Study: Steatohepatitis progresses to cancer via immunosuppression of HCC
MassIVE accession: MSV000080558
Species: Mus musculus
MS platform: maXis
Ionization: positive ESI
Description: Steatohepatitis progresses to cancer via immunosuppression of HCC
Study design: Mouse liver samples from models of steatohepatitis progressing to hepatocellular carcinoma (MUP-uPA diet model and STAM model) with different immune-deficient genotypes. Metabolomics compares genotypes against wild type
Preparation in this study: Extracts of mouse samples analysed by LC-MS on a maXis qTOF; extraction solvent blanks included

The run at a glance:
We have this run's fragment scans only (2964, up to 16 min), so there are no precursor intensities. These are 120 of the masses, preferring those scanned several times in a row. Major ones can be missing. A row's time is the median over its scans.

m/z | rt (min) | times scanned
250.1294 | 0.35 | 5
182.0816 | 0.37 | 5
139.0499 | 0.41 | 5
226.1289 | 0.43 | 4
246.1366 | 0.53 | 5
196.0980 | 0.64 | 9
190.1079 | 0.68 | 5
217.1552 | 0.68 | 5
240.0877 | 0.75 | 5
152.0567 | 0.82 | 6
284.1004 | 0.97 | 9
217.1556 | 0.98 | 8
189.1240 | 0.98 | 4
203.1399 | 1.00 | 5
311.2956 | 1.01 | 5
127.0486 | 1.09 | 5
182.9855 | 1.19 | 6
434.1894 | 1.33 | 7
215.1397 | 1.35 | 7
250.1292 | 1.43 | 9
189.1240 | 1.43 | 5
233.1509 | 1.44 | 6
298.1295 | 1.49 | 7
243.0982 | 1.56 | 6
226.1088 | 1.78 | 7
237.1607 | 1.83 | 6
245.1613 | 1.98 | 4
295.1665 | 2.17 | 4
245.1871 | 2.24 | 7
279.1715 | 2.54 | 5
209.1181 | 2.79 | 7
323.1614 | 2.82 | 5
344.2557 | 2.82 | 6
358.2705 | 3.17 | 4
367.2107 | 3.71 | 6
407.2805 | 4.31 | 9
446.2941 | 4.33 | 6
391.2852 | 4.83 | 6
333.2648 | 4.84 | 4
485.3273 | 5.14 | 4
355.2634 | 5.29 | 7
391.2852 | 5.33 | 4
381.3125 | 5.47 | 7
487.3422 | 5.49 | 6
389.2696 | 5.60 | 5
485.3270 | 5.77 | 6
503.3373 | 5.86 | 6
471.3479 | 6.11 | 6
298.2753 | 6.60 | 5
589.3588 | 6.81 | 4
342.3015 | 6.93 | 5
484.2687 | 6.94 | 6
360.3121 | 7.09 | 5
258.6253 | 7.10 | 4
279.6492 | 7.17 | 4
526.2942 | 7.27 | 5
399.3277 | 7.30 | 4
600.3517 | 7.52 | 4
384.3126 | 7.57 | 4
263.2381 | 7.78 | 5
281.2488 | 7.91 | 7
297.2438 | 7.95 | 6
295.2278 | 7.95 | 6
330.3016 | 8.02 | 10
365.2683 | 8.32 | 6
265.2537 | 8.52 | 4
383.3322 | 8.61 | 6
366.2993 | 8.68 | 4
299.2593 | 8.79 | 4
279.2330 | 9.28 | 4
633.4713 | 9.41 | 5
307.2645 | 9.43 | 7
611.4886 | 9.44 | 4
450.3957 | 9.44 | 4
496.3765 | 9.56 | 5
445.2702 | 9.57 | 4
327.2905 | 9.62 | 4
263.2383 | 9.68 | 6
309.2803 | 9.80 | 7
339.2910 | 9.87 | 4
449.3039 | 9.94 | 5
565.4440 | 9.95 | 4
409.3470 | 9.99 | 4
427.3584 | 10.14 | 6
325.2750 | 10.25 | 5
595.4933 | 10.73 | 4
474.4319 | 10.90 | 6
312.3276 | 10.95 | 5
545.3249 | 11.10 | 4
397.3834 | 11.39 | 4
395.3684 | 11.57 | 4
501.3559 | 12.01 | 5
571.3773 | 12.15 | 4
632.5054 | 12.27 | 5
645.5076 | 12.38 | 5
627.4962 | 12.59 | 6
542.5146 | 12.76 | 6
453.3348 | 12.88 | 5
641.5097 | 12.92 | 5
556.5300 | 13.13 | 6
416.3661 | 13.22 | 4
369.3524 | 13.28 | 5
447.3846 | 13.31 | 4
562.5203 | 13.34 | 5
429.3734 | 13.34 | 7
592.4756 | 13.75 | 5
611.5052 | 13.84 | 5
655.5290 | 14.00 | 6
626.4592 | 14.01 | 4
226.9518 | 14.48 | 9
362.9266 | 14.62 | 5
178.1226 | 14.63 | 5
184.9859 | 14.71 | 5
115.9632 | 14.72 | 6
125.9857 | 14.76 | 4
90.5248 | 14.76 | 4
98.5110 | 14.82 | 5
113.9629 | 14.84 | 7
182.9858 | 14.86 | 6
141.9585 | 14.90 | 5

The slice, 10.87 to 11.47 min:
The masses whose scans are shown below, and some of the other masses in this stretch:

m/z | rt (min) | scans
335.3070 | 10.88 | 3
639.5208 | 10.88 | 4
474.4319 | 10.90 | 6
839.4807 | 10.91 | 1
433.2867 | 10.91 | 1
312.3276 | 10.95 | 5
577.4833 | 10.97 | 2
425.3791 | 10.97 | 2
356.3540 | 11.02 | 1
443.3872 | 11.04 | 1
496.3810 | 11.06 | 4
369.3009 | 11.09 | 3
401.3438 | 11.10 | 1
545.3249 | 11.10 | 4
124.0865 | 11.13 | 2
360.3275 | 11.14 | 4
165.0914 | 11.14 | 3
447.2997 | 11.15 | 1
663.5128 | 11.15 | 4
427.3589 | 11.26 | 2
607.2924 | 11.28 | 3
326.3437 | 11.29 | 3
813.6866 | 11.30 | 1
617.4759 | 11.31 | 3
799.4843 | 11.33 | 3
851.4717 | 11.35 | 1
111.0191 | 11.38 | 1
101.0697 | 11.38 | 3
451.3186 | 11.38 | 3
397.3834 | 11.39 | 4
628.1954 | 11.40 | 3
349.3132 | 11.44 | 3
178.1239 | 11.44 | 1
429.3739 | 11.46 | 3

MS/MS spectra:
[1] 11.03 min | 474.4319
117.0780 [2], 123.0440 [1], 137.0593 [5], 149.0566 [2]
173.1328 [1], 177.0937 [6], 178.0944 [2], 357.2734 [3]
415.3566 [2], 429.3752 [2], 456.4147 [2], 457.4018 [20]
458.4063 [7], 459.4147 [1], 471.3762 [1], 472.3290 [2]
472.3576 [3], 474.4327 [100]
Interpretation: Composition C31H56NO2+; not identified further.
Peak assignments:
123.0440: C7H7O2+
137.0593: C8H9O2+
173.1328: C13H17+
415.3566: C28H47O2+ loss of C3H9N
457.4018: C31H53O2+ loss of NH3
474.4327: C31H56NO2+ precursor

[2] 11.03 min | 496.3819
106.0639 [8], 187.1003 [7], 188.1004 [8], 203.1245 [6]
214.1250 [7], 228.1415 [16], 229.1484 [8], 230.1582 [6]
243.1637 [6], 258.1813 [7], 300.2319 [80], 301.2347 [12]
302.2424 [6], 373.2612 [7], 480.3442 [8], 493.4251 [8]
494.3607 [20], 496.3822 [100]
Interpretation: Unassigned.

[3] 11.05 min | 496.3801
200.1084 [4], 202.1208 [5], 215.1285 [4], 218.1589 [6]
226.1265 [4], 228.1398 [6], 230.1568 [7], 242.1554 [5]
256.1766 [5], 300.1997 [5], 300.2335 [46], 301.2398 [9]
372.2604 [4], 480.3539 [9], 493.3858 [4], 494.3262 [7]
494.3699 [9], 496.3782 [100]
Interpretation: Tentative composition C32H50NO3+. A better scan would help confirm this.

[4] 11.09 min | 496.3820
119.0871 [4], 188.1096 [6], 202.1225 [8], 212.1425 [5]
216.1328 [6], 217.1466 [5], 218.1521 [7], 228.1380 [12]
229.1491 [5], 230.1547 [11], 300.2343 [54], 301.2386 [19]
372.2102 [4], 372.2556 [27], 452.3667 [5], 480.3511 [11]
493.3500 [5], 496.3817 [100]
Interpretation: Tentative formulas, best first: C29H54NO3S+ 0.09.

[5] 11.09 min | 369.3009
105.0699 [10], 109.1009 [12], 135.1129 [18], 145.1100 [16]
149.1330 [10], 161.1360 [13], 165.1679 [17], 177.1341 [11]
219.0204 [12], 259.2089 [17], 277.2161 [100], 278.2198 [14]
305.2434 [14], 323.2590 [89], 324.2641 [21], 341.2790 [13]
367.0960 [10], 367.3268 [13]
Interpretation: Tentative composition C22H41O4+. Some main peaks are unassigned, so the spectrum may be mixed.

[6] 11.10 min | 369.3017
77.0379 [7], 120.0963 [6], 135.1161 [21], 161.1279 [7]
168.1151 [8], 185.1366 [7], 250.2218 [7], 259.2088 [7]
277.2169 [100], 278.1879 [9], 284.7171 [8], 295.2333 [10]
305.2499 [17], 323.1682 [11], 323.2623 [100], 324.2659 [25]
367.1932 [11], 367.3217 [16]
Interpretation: Tentative composition C22H41O4+. Some main peaks are unassigned, so the spectrum may be mixed.

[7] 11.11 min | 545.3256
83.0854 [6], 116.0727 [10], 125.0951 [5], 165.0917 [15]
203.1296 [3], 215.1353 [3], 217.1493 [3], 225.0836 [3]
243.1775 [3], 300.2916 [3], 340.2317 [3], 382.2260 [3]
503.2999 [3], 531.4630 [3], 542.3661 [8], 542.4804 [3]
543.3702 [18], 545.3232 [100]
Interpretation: Low-mass fragments fit 165.0917 C10H13O2+, 83.0854 C6H11+.

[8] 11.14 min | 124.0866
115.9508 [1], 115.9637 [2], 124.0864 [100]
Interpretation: Tentative composition C6H10N3+. A better scan would help confirm this.

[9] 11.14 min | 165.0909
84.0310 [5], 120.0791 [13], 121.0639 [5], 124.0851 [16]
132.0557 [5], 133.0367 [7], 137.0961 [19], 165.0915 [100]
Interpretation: Mass differences fit CO to 137.0961. Low-mass fragments fit 137.0961 C9H13O+.

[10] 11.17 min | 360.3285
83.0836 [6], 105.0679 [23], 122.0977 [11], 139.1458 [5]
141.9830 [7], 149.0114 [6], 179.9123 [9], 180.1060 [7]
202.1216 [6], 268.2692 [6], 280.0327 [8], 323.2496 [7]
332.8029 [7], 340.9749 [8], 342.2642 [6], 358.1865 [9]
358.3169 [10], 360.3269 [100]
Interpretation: Composition C24H42NO+; not identified further. A better scan would help confirm this.

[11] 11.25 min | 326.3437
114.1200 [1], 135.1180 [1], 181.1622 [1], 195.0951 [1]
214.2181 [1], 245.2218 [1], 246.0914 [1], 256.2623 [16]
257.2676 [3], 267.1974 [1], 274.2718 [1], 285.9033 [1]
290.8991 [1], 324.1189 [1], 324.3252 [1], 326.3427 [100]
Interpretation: Likely amylamine-C16:0, CCCCCCCCCCCCCCCC(=O)NCCCCC or a close isomer (C21H43NO, [M+H]+). A better scan would help confirm this.
Candidates for C21H43NO [M+H]+, with the chance of each:
amylamine-C16:0, CCCCCCCCCCCCCCCC(=O)NCCCCC, p=0.14
something else, p=0.86
Peak assignments:
256.2623: C16H34NO+ loss of C5H10
326.3427: C21H44NO+ precursor

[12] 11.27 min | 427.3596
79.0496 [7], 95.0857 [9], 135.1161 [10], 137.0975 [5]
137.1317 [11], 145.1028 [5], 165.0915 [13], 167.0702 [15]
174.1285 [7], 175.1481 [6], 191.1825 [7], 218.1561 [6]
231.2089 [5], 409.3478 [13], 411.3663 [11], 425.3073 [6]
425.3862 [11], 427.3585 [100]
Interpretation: Tentative composition C29H47O2+. A better scan would help confirm this.

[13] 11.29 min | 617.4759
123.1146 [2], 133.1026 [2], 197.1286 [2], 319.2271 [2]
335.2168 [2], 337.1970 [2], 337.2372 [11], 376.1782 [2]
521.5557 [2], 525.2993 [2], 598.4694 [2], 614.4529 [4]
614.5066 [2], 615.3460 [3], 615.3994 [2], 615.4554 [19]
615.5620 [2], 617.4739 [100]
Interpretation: Tentative composition C36H66NaO6+. A better scan would help confirm this.

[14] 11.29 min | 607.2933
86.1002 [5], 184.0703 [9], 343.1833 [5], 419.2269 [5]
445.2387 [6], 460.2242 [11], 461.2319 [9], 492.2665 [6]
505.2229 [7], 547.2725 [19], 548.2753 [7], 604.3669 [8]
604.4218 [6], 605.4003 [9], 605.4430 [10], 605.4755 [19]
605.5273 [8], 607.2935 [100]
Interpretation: Mass differences fit C2H4O2 to 547.2725, C6H10O4 to 461.2319, C6H10O5 to 445.2387.

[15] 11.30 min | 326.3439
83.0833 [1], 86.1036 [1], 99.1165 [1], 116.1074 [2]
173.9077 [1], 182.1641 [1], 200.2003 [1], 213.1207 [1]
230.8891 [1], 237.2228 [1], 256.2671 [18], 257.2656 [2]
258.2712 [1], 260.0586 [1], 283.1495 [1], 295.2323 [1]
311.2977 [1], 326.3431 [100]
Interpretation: Tentative composition C21H44NO+.

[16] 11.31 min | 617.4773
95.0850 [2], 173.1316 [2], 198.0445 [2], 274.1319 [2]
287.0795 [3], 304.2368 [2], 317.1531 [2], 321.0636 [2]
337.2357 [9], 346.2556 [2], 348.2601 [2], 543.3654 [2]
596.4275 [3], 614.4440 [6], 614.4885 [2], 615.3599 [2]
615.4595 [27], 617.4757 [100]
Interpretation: Tentative composition C36H66NaO6+.

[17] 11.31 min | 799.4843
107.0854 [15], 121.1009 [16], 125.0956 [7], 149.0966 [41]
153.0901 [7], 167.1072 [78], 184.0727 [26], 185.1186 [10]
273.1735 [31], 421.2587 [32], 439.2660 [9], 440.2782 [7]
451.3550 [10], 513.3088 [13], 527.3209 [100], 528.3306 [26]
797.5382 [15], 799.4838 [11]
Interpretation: Low-mass fragments fit 167.1072 C10H15O2+, 149.0966 C10H13O+, 121.1009 C9H13+, 107.0854 C8H11+.

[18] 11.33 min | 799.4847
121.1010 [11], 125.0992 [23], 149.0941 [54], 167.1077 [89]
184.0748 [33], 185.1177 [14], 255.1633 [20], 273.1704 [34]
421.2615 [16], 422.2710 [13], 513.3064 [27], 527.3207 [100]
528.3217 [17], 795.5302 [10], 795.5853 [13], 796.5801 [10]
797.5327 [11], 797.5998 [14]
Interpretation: Low-mass fragments fit 121.1010 C9H13+.

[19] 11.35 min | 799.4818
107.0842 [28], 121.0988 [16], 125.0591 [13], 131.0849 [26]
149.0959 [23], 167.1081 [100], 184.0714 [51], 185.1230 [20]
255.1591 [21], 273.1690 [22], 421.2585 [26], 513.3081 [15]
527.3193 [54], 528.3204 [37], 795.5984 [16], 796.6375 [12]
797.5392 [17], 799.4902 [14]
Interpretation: Low-mass fragments fit 131.0849 C10H11+.

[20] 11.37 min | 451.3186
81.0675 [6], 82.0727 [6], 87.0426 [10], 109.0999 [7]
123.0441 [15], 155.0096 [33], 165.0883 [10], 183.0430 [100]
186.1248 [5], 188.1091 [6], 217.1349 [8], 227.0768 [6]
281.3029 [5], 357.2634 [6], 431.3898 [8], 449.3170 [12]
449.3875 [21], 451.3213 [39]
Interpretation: Tentative composition C23H48O6P+. A better scan would help confirm this.

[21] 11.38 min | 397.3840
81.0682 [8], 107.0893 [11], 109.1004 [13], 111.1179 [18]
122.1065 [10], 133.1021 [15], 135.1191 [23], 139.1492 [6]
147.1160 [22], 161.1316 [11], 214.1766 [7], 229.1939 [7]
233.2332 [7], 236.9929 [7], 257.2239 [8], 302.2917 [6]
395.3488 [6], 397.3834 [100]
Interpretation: Composition C29H49+; not identified further.

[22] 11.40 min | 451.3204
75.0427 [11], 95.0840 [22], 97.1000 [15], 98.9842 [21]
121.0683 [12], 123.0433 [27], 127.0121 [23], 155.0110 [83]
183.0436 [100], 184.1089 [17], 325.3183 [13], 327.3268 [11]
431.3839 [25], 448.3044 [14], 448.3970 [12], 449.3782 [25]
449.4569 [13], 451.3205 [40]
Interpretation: Tentative composition C23H48O6P+. A better scan would help confirm this.

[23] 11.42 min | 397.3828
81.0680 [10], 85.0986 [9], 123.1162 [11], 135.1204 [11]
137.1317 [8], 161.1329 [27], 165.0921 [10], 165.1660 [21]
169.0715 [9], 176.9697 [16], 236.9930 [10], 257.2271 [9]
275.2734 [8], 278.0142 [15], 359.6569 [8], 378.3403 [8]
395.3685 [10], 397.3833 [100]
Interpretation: Tentative composition C29H49+. A better scan would help confirm this.

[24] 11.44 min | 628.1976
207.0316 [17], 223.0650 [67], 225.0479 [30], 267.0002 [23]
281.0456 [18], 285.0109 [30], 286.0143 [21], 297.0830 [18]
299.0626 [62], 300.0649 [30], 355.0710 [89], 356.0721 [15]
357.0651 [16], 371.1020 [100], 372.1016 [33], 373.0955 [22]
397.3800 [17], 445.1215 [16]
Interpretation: Reads as siloxane background ion.

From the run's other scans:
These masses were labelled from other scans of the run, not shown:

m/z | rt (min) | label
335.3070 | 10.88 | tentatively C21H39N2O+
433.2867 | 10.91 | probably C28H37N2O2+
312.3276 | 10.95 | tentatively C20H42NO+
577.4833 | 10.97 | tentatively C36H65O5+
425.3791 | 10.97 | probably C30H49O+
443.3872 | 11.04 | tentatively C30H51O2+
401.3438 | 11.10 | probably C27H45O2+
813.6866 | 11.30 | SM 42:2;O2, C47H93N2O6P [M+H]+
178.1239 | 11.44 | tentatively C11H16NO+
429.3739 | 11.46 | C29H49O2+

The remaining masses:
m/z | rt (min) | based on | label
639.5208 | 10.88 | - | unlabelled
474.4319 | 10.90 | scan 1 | C31H56NO2+
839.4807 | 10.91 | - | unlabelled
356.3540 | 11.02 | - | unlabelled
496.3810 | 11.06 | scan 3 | tentatively C32H50NO3+
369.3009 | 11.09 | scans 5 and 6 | tentatively C22H41O4+ (the spectrum may be mixed)
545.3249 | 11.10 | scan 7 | unlabelled
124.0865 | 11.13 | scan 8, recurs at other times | tentatively C6H10N3+ (perhaps background, or a peak's tail)
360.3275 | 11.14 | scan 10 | probably C24H42NO+
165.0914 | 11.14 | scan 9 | unlabelled
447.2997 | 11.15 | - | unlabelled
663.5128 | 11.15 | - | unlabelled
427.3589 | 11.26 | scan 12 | tentatively C29H47O2+
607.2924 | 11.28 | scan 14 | unlabelled
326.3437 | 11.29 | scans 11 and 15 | likely amylamine-C16:0 or an isomer, C21H43NO [M+H]+, usually a lab contaminant
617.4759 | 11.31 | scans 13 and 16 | tentatively C36H66NaO6+
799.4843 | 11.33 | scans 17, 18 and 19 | unlabelled
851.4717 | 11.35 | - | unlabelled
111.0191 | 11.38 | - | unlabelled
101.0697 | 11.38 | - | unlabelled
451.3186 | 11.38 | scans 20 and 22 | tentatively C23H48O6P+
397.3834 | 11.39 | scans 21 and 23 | probably C29H49+
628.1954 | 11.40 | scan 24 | probably a siloxane background ion
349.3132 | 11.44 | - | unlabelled